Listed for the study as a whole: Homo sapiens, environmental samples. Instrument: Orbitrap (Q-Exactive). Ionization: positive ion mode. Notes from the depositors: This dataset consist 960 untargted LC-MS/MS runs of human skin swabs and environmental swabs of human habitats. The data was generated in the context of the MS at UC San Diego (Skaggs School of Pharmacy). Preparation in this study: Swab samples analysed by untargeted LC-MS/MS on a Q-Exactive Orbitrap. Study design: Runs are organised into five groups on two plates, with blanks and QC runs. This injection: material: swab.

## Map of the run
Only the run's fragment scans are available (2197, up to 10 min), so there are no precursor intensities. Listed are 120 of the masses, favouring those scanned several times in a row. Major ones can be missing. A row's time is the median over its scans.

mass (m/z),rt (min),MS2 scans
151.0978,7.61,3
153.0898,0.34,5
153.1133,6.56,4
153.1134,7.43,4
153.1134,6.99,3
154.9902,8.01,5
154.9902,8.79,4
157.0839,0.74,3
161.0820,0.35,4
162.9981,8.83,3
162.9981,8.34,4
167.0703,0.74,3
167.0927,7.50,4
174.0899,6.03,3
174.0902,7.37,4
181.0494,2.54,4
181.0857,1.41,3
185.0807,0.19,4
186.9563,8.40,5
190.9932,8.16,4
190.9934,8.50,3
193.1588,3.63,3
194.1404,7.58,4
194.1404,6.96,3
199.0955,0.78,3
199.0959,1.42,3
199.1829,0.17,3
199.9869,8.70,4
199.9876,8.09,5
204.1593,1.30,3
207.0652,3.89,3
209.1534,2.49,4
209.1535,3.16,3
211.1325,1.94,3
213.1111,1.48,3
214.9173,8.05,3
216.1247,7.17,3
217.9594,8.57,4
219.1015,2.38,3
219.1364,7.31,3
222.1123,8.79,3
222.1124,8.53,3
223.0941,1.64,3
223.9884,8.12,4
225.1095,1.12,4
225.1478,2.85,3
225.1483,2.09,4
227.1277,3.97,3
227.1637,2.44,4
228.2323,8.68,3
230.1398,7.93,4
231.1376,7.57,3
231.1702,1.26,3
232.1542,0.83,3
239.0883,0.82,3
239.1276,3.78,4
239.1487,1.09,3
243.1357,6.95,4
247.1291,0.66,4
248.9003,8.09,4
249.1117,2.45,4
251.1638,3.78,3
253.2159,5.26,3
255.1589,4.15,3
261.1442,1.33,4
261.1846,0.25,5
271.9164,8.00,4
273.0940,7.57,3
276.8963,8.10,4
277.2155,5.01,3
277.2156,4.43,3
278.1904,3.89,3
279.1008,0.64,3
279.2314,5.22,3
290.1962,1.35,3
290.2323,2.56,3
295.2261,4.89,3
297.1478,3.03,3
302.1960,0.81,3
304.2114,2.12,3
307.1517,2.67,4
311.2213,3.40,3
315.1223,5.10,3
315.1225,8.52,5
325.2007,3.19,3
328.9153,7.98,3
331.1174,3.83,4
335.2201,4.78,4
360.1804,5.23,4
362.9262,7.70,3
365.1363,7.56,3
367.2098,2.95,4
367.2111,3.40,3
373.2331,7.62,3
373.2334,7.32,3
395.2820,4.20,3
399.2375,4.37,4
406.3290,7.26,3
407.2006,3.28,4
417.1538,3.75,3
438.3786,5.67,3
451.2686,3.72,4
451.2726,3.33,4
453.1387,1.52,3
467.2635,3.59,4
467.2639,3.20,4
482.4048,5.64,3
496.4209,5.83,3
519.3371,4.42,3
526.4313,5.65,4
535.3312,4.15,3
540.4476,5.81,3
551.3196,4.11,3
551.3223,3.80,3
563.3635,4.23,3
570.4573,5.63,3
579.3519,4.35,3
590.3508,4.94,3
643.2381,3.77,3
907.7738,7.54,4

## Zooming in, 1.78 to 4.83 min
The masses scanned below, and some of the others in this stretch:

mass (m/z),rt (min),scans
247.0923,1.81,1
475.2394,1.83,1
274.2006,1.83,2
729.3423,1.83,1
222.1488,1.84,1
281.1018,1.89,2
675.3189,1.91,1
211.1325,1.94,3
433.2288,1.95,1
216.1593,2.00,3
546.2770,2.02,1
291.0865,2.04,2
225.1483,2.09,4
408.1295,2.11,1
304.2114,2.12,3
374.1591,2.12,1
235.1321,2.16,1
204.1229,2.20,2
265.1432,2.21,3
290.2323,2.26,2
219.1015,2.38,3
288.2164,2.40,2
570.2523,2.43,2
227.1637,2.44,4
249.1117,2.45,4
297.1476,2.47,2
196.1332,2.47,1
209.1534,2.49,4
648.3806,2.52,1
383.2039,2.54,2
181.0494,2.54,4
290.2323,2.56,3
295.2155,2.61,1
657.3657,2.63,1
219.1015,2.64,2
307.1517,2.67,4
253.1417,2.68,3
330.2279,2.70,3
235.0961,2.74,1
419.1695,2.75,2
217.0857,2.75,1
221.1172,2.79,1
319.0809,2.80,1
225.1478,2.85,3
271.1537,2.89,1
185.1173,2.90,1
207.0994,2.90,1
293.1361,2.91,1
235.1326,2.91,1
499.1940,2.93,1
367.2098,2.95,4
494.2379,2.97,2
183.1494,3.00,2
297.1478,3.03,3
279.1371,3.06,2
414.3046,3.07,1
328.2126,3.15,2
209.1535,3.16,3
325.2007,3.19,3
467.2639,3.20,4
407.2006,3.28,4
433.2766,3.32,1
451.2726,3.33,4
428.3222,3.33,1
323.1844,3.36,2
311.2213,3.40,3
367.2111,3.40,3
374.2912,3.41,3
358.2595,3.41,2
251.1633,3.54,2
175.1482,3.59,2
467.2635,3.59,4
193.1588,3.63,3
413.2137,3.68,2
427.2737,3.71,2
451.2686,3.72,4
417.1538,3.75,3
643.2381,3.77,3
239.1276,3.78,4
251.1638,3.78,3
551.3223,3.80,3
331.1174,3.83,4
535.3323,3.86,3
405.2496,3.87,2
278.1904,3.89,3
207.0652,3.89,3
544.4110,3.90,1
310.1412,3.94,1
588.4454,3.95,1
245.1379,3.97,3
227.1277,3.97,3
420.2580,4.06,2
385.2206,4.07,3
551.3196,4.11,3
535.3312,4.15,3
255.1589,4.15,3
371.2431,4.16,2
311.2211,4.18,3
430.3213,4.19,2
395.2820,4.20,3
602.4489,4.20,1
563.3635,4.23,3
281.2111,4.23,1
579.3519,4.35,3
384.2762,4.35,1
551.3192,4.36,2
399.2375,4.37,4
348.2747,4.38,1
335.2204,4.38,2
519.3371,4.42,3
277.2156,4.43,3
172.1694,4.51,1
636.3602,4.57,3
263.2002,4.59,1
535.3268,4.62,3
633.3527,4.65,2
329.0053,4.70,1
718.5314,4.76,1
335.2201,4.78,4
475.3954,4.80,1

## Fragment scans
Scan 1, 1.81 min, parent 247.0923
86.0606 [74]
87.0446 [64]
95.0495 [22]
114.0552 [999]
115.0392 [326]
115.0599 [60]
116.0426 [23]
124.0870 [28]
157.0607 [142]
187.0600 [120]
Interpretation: C9H15N2O6+; most likely C9H14N2O6 as [M+H]+. No structure assigned. Confidence 0.75.
Fragment ions:
  187.0600 C8H11O5+ (loss of CH4N2O)
  157.0607 C6H9N2O3+ (loss of C3H6O3)
  115.0392 C5H7O3+
  114.0552 C5H8NO2+
  87.0446 C4H7O2+
  86.0606 C4H8NO+

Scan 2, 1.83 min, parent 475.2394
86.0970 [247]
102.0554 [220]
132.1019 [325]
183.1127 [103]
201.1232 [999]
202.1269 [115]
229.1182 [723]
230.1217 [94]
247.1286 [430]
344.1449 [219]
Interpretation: C20H35N4O9+; most likely C20H34N4O9 as [M+H]+. No structure assigned. Confidence 0.95. Class: Polypeptides.
Fragment ions:
  344.1449 C14H22N3O7+
  247.1286 C10H19N2O5+
  229.1182 C10H17N2O4+
  201.1232 C9H17N2O3+
  183.1127 C9H15N2O2+
  132.1019 C6H14NO2+
  102.0554 C4H8NO2+
  86.0970 C5H12N+

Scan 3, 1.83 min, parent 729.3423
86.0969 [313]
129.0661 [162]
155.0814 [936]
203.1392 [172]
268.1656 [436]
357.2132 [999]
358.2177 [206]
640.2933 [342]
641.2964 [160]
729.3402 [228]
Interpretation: Low-mass fragments fit 155.0814 C7H11N2O2+, 129.0661 C5H9N2O2+, 86.0969 C5H12N+.

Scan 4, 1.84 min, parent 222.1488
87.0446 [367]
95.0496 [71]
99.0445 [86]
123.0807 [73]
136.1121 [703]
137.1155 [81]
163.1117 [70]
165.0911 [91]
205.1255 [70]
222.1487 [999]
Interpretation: Composition C13H20NO2+; not identified further. Confidence 1.00.
Fragment ions:
  222.1487 C13H20NO2+ (precursor)
  165.0911 C10H13O2+ (loss of C3H7N)
  163.1117 C11H15O+ (loss of C2H5NO)
  136.1121 C9H14N+ (loss of C4H6O2)
  99.0445 C5H7O2+
  95.0496 C6H7O+
  87.0446 C4H7O2+

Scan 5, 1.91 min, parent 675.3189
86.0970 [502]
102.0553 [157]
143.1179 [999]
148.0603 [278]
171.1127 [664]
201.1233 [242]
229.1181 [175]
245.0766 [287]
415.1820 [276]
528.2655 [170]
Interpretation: C28H47N6O13+; most likely C28H46N6O13 as [M+H]+. No structure assigned. Confidence 1.00.
Fragment ions:
  245.0766 C9H13N2O6+
  229.1181 C10H17N2O4+
  201.1233 C9H17N2O3+
  171.1127 C8H15N2O2+
  148.0603 C5H10NO4+
  143.1179 C7H15N2O+
  102.0553 C4H8NO2+
  86.0970 C5H12N+

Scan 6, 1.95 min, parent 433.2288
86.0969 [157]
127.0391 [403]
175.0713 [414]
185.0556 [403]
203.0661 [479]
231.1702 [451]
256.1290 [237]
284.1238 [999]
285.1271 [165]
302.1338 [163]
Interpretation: C18H33N4O8+; most likely C18H32N4O8 as [M+H]+. No structure assigned. Confidence 0.98.
Fragment ions:
  302.1338 C12H20N3O6+
  284.1238 C12H18N3O5+
  256.1290 C11H18N3O4+
  231.1702 C11H23N2O3+
  203.0661 C7H11N2O5+
  185.0556 C7H9N2O4+
  175.0713 C6H11N2O4+
  127.0391 C6H7O3+
  86.0969 C5H12N+

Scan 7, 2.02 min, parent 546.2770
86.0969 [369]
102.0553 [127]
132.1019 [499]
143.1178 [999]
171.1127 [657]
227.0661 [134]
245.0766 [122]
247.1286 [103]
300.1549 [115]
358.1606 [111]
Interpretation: C23H40N5O10+; most likely C23H39N5O10 as [M+H]+. No structure assigned. Confidence 0.98.
Fragment ions:
  358.1606 C15H24N3O7+
  300.1549 C13H22N3O5+
  247.1286 C10H19N2O5+
  245.0766 C9H13N2O6+
  227.0661 C9H11N2O5+
  171.1127 C8H15N2O2+
  143.1178 C7H15N2O+
  132.1019 C6H14NO2+
  102.0553 C4H8NO2+
  86.0969 C5H12N+

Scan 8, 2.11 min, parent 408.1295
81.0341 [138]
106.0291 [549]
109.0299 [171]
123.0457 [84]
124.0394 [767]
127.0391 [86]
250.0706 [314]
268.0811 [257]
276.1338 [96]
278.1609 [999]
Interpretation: C19H22NO9+; most likely C19H21NO9 as [M+H]+. No structure assigned. Confidence 0.95. Class: Organooxygen compounds.
Chance of each structure for C19H21NO9 [M+H]+:
  COc1cc(O)ccc1OC1OC(COC(=O)c2cccnc2)C(O)C(O)C1O (in silico): 7%
  COc1cc(OC2OC(COC(=O)c3cccnc3)C(O)C(O)C2O)ccc1O (in silico): 3%
  other: 90%
Fragment ions:
  268.0811 C12H14NO6+
  250.0706 C12H12NO5+
  127.0391 C6H7O3+
  124.0394 C6H6NO2+
  106.0291 C6H4NO+
  81.0341 C5H5O+

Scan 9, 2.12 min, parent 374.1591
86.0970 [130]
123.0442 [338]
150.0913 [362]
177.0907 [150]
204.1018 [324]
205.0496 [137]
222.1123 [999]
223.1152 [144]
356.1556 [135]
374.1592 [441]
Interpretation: C20H24NO6+; most likely C20H23NO6 as [M+H]+. No structure assigned. Confidence 0.93.
Fragment ions:
  374.1592 C20H24NO6+ (precursor)
  222.1123 C12H16NO3+
  205.0496 C11H9O4+
  204.1018 C12H14NO2+
  177.0907 C11H13O2+
  150.0913 C9H12NO+
  123.0442 C7H7O2+
  86.0970 C5H12N+

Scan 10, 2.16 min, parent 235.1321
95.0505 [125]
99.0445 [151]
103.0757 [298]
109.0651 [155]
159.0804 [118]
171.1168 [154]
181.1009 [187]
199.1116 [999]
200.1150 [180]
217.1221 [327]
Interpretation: C14H19O3+; most likely C14H18O3 as [M+H]+. No structure assigned. Confidence 0.95.
Fragment ions:
  217.1221 C14H17O2+ (loss of H2O)
  199.1116 C14H15O+ (loss of 2 H2O)
  181.1009 C14H13+ (loss of 3 H2O)
  171.1168 C13H15+ (loss of CH2O2 + H2O)
  159.0804 C11H11O+ (loss of C3H8O2)
  109.0651 C7H9O+
  103.0757 C5H11O2+
  99.0445 C5H7O2+

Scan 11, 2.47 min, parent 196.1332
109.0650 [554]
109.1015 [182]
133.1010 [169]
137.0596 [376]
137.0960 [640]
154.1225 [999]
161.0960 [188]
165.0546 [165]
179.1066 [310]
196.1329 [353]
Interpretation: Composition C11H18NO2+; not identified further. Confidence 0.98.
Fragment ions:
  196.1329 C11H18NO2+ (precursor)
  179.1066 C11H15O2+ (loss of NH3)
  161.0960 C11H13O+ (loss of H2O + NH3)
  154.1225 C9H16NO+ (loss of C2H2O)
  137.0960 C9H13O+ (loss of C2H5NO)
  137.0596 C8H9O2+ (loss of C3H9N)
  133.1010 C10H13+ (loss of CH5NO2)
  109.1015 C8H13+ (loss of C3H5NO2)
  109.0650 C7H9O+ (loss of C4H9NO)

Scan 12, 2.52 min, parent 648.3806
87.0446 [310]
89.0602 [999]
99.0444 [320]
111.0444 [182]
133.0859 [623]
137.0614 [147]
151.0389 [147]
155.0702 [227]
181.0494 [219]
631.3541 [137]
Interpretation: C28H58NO15+; most likely C28H54O15 as [M+NH4]+. No structure assigned. Confidence 0.95.
Chance of each structure for C28H54O15 [M+NH4]+:
  OCCOCCOCCOCCOCCOCCOC1COC2C(OCCOCCOCCOCCOCCO)COC12 (in silico): 14%
  other: 86%
Fragment ions:
  631.3541 C28H55O15+ (loss of NH3)
  181.0494 C9H9O4+
  155.0702 C8H11O3+
  151.0389 C8H7O3+
  133.0859 C6H13O3+
  111.0444 C6H7O2+
  99.0444 C5H7O2+
  89.0602 C4H9O2+
  87.0446 C4H7O2+

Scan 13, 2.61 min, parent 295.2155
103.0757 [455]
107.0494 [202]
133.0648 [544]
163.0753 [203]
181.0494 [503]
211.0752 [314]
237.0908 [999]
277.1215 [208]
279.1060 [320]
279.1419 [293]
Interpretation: Low-mass fragments fit 103.0757 C5H11O2+.

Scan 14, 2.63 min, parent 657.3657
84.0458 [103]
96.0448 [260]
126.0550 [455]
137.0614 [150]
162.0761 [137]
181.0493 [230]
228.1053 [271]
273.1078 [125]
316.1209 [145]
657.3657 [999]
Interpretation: Low-mass fragments fit 162.0761 C6H12NO4+, 126.0550 C6H8NO2+, 96.0448 C5H6NO+.

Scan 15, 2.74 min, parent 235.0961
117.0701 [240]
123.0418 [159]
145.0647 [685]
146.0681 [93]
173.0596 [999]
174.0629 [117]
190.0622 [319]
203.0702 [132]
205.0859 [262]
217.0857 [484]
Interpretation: Composition C13H15O4+; not identified further. Confidence 1.00.
Fragment ions:
  217.0857 C13H13O3+ (loss of H2O)
  205.0859 C12H13O3+ (loss of CH2O)
  203.0702 C12H11O3+ (loss of CH4O)
  190.0622 C11H10O3+•
  173.0596 C11H9O2+ (loss of C2H6O2)
  145.0647 C10H9O+ (loss of C3H6O3)
  117.0701 C9H9+

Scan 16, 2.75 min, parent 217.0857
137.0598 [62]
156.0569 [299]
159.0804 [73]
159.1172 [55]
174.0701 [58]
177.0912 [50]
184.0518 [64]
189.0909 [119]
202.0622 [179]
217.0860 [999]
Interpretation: Composition C13H13O3+; not identified further. Confidence 1.00.
Fragment ions:
  217.0860 C13H13O3+ (precursor)
  202.0622 C12H10O3+•
  189.0909 C12H13O2+ (loss of CO)
  184.0518 C12H8O2+•
  159.0804 C11H11O+ (loss of C2H2O2)
  156.0569 C11H8O+•
  137.0598 C8H9O2+ (loss of C5H4O)

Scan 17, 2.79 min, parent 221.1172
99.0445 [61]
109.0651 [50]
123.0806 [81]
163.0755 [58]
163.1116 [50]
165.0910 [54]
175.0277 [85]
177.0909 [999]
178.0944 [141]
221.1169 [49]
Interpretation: Composition C13H17O3+; not identified further. Confidence 1.00.
Fragment ions:
  221.1169 C13H17O3+ (precursor)
  177.0909 C11H13O2+ (loss of C2H4O)
  165.0910 C10H13O2+ (loss of C3H4O)
  163.1116 C11H15O+ (loss of C2H2O2)
  163.0755 C10H11O2+ (loss of C3H6O)
  109.0651 C7H9O+
  99.0445 C5H7O2+

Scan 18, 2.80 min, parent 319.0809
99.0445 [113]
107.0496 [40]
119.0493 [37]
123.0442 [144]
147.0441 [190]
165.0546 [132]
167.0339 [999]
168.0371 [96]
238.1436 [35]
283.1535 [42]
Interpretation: C16H15O7+; most likely C16H14O7 as [M+H]+. No structure assigned. Confidence 0.99. Class: Flavonoids.
Chance of each structure for C16H14O7 [M+H]+:
  O=Cc1c(O)cc(O)c2c1OC(c1ccc(O)c(O)c1)C(O)C2: 9%
  O=Cc1c(O)cc2c(c1O)CC(O)C(c1ccc(O)c(O)c1)O2: 8%
  other: 83%
Fragment ions:
  167.0339 C8H7O4+
  165.0546 C9H9O3+
  147.0441 C9H7O2+
  123.0442 C7H7O2+
  107.0496 C7H7O+
  99.0445 C5H7O2+

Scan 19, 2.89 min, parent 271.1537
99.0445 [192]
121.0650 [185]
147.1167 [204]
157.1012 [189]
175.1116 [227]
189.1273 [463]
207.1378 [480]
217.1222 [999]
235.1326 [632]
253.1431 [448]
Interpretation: Composition C14H23O5+; not identified further. Confidence 1.00.
Fragment ions:
  253.1431 C14H21O4+ (loss of H2O)
  235.1326 C14H19O3+ (loss of 2 H2O)
  217.1222 C14H17O2+ (loss of 3 H2O)
  207.1378 C13H19O2+ (loss of CH2O2 + H2O)
  189.1273 C13H17O+
  175.1116 C12H15O+
  157.1012 C12H13+
  147.1167 C11H15+
  121.0650 C8H9O+
  99.0445 C5H7O2+

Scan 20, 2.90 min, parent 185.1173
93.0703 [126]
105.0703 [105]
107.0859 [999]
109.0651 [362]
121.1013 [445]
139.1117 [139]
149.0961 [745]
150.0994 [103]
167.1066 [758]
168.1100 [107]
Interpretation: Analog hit: Loliolide | CC1(C)CC(O)CC2(C)OC(=O)C=C12 | [M+H]+ | delta -12.0000 | -C. So [M+H]+ of C10H16O3. The formula is firmer than the structure.
Fragment ions:
  167.1066 C10H15O2+ (loss of H2O)
  149.0961 C10H13O+ (loss of 2 H2O)
  139.1117 C9H15O+ (loss of CH2O2)
  109.0651 C7H9O+ (loss of C3H8O2)
  107.0859 C8H11+ (loss of C2H6O3)
  105.0703 C8H9+
  93.0703 C7H9+ (loss of C3H8O3)

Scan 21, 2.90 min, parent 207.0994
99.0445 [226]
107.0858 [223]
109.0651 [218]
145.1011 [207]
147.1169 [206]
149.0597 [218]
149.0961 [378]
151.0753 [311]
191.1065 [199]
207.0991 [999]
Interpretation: Comes out with scan 20, and together they fit one molecule, C10H16O3, as [M+H]+ there and [M+Na]+ here. The ion is then C10H16NaO3+.
Fragment ions:
  207.0991 C10H16NaO3+ (precursor)
  151.0753 C9H11O2+
  149.0961 C10H13O+
  109.0651 C7H9O+ (loss of C3H7NaO2)
  107.0858 C8H11+
  99.0445 C5H7O2+

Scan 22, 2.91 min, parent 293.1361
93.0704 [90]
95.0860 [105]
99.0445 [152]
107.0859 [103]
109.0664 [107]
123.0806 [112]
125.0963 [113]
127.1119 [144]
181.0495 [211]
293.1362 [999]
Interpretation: Composition C14H22NaO5+; not identified further. Another ion of the same compound would help confirm this. Confidence 0.91.
Fragment ions:
  293.1362 C14H22NaO5+ (precursor)
  181.0495 C9H9O4+
  127.1119 C8H15O+
  107.0859 C8H11+
  99.0445 C5H7O2+
  95.0860 C7H11+
  93.0704 C7H9+

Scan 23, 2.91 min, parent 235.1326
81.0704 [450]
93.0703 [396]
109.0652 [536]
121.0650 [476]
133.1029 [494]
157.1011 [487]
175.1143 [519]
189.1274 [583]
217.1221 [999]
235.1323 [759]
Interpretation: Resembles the [M+H-H2O]+ spectrum of artemisinin (CC1CCC2C(C)C(=O)OC3OC4(C)CCC1C32OO4, m/z 265.1434); the precursor differs by -CH2O. That gives C14H19O3+. The link is tentative.
Fragment ions:
  235.1323 C14H19O3+ (precursor)
  217.1221 C14H17O2+ (loss of H2O)
  189.1274 C13H17O+ (loss of CH2O2)
  157.1011 C12H13+ (loss of C2H6O3)
  121.0650 C8H9O+
  109.0652 C7H9O+
  93.0703 C7H9+
  81.0704 C6H9+

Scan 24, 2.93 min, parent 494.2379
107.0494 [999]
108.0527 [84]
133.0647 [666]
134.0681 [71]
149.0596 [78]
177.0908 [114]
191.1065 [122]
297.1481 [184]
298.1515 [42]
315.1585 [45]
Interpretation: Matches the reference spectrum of 1,7-bis(4-hydroxyphenyl)-5-[(2R,3R,4S,5S,6R)-3,4,5-trihydroxy-6-(hydroxymethyl)oxan-2-yl]oxyheptan-3-one. Formula C25H32O9, ion [M+NH4]+, structure O=C(CCc1ccc(O)cc1)CC(CCc1ccc(O)cc1)OC1OC(CO)C(O)C(O)C1O. Regioisomers cannot be ruled out by MS2.
Fragment ions:
  315.1585 C19H23O4+
  297.1481 C19H21O3+
  191.1065 C12H15O2+
  177.0908 C11H13O2+
  149.0596 C9H9O2+
  133.0647 C9H9O+
  107.0494 C7H7O+

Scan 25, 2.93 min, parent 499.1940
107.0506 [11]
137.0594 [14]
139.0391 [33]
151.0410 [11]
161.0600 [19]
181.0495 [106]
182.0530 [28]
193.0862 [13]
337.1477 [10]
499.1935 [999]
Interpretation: Comes out with scan 24, and the two masses fit one molecule, C25H32O9, as [M+NH4]+ there and [M+Na]+ here. That would make the ion C25H32NaO9+.
Fragment ions:
  499.1935 C25H32NaO9+ (precursor)
  193.0862 C11H13O3+
  181.0495 C9H9O4+
  161.0600 C10H9O2+
  139.0391 C7H7O3+
  137.0594 C8H9O2+

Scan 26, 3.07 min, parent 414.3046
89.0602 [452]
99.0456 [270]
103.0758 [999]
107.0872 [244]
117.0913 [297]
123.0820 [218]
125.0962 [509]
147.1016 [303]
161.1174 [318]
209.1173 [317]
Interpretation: C19H44NO8+; most likely C19H40O8 as [M+NH4]+. No structure assigned. Confidence 0.82. Class: Organooxygen compounds. This scan alone may not settle the call.
Fragment ions:
  209.1173 C12H17O3+
  161.1174 C8H17O3+
  147.1016 C7H15O3+
  117.0913 C6H13O2+
  103.0758 C5H11O2+
  89.0602 C4H9O2+

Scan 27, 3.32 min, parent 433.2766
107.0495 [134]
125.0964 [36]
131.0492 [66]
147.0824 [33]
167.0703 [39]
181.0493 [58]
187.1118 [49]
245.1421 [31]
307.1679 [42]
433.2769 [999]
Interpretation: C20H42NaO8+; most likely C20H42O8 as [M+Na]+. No structure assigned. Confidence 0.87. Class: Glycerolipids. Another ion of the same compound would help confirm this.
Fragment ions:
  433.2769 C20H42NaO8+ (precursor)
  187.1118 C13H15O+
  167.0703 C9H11O3+
  131.0492 C9H7O+
  107.0495 C7H7O+

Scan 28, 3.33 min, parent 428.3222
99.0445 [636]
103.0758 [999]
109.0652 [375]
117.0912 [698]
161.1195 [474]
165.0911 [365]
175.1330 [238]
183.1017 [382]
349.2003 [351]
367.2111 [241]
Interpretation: Comes out with scan 27, and together they fit one molecule, C20H42O8, as [M+Na]+ there and [M+NH4]+ here. The ion is then C20H46NO8+.
Fragment ions:
  183.1017 C10H15O3+
  175.1330 C9H19O3+
  165.0911 C10H13O2+
  161.1195 C11H15N+•
  117.0912 C6H13O2+
  109.0652 C7H9O+
  103.0758 C5H11O2+
  99.0445 C5H7O2+

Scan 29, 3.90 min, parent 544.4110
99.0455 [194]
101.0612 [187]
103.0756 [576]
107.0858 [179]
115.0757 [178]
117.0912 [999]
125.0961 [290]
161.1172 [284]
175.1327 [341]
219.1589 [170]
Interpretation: Low-mass fragments fit 161.1172 C8H17O3+, 117.0912 C6H13O2+, 115.0757 C6H11O2+, 107.0858 C8H11+, 103.0756 C5H11O2+. Ranked ion formulas (unconfirmed): C32H54N3O4+, score 0.15.

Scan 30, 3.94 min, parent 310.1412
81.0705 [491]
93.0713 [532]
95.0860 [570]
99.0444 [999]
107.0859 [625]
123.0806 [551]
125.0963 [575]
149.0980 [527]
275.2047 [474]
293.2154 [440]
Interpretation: Low-mass fragments fit 107.0859 C8H11+, 99.0444 C5H7O2+, 95.0860 C7H11+.

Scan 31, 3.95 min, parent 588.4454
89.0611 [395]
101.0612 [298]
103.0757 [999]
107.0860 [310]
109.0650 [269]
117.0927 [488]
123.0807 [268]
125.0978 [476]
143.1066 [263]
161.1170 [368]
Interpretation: Low-mass fragments fit 161.1170 C8H17O3+, 143.1066 C8H15O2+, 109.0650 C7H9O+, 107.0860 C8H11+, 103.0757 C5H11O2+.

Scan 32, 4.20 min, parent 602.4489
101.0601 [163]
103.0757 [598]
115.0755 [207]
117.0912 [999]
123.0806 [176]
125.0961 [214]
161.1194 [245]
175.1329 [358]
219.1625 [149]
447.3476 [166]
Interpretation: Composition C29H64NO11+; not identified further. This scan alone may not settle the call. Confidence 0.94.
Fragment ions:
  219.1625 C14H21NO+•
  175.1329 C9H19O3+
  161.1194 C11H15N+•
  117.0912 C6H13O2+
  115.0755 C6H11O2+
  103.0757 C5H11O2+
  101.0601 C5H9O2+

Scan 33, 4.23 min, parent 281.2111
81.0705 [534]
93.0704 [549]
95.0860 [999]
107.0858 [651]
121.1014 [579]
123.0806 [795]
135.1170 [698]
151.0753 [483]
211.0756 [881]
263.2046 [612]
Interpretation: C17H29O3+; most likely C17H28O3 as [M+H]+. No structure assigned. Confidence 0.84.
Fragment ions:
  151.0753 C9H11O2+
  135.1170 C10H15+
  107.0858 C8H11+
  95.0860 C7H11+
  93.0704 C7H9+
  81.0705 C6H9+

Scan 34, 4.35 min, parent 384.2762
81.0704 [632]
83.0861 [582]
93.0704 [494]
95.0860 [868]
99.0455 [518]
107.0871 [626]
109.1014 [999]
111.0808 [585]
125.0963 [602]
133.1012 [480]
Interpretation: Low-mass fragments fit 133.1012 C10H13+, 111.0808 C7H11O+, 109.1014 C8H13+, 95.0860 C7H11+.

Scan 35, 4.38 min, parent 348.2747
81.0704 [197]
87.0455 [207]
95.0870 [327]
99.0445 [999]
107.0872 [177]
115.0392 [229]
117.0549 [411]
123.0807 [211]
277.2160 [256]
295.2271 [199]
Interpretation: C18H38NO5+; most likely C18H34O5 as [M+NH4]+. No structure assigned. Confidence 0.78.
Fragment ions:
  295.2271 C18H31O3+ (loss of 2 H2O + NH3)
  277.2160 C18H29O2+
  117.0549 C5H9O3+
  115.0392 C5H7O3+
  99.0445 C5H7O2+
  81.0704 C6H9+

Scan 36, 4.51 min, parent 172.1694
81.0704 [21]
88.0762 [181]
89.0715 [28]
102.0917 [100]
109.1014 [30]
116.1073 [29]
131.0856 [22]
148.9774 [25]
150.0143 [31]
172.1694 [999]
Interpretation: C10H22NO+; most likely C10H21NO as [M+H]+. No structure assigned. This scan alone may not settle the call. Confidence 0.79.
Fragment ions:
  172.1694 C10H22NO+ (precursor)
  116.1073 C6H14NO+ (loss of C4H8)
  109.1014 C8H13+
  102.0917 C5H12NO+ (loss of C5H10)
  88.0762 C4H10NO+ (loss of C6H12)
  81.0704 C6H9+

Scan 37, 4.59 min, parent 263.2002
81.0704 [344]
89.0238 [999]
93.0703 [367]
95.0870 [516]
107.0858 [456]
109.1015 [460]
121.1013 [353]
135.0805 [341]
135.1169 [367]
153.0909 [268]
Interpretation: Low-mass fragments fit 135.1169 C10H15+, 109.1015 C8H13+, 107.0858 C8H11+, 93.0703 C7H9+.

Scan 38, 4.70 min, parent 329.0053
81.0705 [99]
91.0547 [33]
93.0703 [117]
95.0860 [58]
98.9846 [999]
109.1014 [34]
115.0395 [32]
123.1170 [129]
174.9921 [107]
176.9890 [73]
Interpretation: Low-mass fragments fit 123.1170 C9H15+, 95.0860 C7H11+, 93.0703 C7H9+.

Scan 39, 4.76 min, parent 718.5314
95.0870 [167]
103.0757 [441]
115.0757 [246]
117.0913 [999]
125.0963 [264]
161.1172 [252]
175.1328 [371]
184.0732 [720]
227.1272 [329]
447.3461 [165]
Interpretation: Low-mass fragments fit 161.1172 C8H17O3+, 117.0913 C6H13O2+, 115.0757 C6H11O2+, 103.0757 C5H11O2+.

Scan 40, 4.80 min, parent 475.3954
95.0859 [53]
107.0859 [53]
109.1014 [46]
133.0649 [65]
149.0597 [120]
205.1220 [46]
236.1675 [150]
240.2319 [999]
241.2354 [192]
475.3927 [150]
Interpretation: Low-mass fragments fit 107.0859 C8H11+, 95.0859 C7H11+.

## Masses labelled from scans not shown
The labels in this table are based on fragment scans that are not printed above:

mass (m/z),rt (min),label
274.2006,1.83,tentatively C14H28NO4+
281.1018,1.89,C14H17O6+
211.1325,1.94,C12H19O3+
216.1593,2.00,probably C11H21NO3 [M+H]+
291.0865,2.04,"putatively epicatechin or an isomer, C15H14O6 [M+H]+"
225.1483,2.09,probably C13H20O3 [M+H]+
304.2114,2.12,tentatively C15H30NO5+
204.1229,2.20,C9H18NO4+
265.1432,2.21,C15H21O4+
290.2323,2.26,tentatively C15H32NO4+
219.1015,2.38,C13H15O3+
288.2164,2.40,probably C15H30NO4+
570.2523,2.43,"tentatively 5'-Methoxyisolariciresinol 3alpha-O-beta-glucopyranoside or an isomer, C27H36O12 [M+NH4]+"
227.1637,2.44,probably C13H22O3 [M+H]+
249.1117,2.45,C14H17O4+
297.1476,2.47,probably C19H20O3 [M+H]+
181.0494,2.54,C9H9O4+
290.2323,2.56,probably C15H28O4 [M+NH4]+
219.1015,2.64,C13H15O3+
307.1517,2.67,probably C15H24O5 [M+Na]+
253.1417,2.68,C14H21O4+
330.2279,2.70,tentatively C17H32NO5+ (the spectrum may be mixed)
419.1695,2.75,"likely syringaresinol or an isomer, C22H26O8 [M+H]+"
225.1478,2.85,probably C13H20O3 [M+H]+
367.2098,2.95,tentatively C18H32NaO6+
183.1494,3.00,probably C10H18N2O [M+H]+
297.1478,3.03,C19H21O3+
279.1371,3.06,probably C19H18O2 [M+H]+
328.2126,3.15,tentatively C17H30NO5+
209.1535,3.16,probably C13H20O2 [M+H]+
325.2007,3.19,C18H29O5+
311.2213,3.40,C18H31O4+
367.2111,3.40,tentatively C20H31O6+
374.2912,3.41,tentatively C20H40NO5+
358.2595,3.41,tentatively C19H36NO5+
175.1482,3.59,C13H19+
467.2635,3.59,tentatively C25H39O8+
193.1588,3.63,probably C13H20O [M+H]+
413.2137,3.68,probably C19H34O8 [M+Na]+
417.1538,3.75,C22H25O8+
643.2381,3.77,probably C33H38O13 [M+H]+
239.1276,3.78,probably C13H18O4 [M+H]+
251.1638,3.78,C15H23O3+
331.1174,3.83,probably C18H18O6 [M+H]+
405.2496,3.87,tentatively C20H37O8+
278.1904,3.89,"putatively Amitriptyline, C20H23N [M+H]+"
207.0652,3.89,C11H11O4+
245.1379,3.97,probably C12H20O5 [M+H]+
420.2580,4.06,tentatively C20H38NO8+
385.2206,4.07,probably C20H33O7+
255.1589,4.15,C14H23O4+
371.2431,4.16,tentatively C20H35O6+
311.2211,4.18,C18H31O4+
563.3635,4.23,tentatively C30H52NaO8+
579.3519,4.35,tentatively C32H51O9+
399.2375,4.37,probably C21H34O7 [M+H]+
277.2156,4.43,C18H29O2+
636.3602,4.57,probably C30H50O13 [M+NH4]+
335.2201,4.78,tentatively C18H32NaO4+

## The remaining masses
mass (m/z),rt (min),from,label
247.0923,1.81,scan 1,probably C9H14N2O6 [M+H]+
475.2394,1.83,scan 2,probably C20H34N4O9 [M+H]+
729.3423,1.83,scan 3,unassigned
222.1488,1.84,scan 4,C13H20NO2+
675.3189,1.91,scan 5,probably C28H46N6O13 [M+H]+
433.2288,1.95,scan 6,probably C18H32N4O8 [M+H]+
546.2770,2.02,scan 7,probably C23H39N5O10 [M+H]+
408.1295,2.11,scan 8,probably C19H21NO9 [M+H]+
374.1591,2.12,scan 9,probably C20H23NO6 [M+H]+
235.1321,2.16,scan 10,probably C14H18O3 [M+H]+
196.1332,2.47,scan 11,C11H18NO2+
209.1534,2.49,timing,probably [M+H-H2O]+ of the molecule that gives 227.1637 (C13H22O3)
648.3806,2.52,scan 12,probably C28H54O15 [M+NH4]+
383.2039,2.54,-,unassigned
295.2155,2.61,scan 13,unassigned
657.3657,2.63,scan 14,unassigned
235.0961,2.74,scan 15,C13H15O4+
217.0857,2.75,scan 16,C13H13O3+
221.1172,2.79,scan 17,C13H17O3+
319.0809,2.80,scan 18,probably C16H14O7 [M+H]+
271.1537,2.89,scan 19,C14H23O5+
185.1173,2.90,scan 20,probably C10H16O3 [M+H]+
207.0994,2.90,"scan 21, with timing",probably [M+Na]+ of the molecule that gives 185.1173 (C10H16O3)
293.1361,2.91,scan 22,probably C14H22NaO5+
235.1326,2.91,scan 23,C14H19O3+
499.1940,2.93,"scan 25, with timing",probably [M+Na]+ of the molecule that gives 494.2379 (C25H32O9)
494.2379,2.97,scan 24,"putatively 1,7-bis(4-hydroxyphenyl)-5-[(2R,3R,4S,5S,6R)-3,4,5-trihydroxy-6-(hydroxymethyl)oxan-2-yl]oxyheptan-3-one or an isomer, C25H32O9 [M+NH4]+"
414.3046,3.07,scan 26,probably C19H40O8 [M+NH4]+
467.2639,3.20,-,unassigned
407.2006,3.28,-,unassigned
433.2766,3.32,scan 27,probably C20H42O8 [M+Na]+
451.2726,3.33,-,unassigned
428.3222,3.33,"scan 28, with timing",probably [M+NH4]+ of the molecule that gives 433.2766 (C20H42O8)
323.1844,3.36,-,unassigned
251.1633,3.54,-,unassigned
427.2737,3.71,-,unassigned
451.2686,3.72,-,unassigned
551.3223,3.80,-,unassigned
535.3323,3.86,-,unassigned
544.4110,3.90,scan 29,unassigned
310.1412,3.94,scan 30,unassigned
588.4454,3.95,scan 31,unassigned
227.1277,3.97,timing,probably [M+H-H2O]+ of the molecule that gives 245.1379 (C12H20O5)
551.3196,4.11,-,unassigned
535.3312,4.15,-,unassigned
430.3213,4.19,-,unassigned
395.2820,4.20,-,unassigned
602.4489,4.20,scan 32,probably C29H64NO11+
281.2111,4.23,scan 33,probably C17H28O3 [M+H]+
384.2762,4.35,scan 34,unassigned
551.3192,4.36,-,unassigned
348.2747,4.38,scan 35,probably C18H34O5 [M+NH4]+
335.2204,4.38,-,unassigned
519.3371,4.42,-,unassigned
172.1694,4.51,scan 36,probably C10H21NO [M+H]+
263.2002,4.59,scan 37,unassigned
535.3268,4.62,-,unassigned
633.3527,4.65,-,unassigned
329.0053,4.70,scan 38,unassigned
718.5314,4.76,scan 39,unassigned
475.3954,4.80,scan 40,unassigned

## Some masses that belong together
- At 2.44 min, 2 masses probably come from one molecule, C13H22O3: 227.1637 [M+H]+ and 209.1534 [M+H-H2O]+.
- At 2.90 min, 2 masses probably come from one molecule, C10H16O3: 185.1173 [M+H]+ and 207.0994 [M+Na]+.
- At 2.97 min, 2 masses probably come from one molecule, putatively 1,7-bis(4-hydroxyphenyl)-5-[(2R,3R,4S,5S,6R)-3,4,5-trihydroxy-6-(hydroxymethyl)oxan-2-yl]oxyheptan-3-one or an isomer (C25H32O9): 494.2379 [M+NH4]+ and 499.1940 [M+Na]+.
- At 3.32 min, 2 masses probably come from one molecule, C20H42O8: 433.2766 [M+Na]+ and 428.3222 [M+NH4]+.
- At 3.97 min, 2 masses probably come from one molecule, C12H20O5: 245.1379 [M+H]+ and 227.1277 [M+H-H2O]+.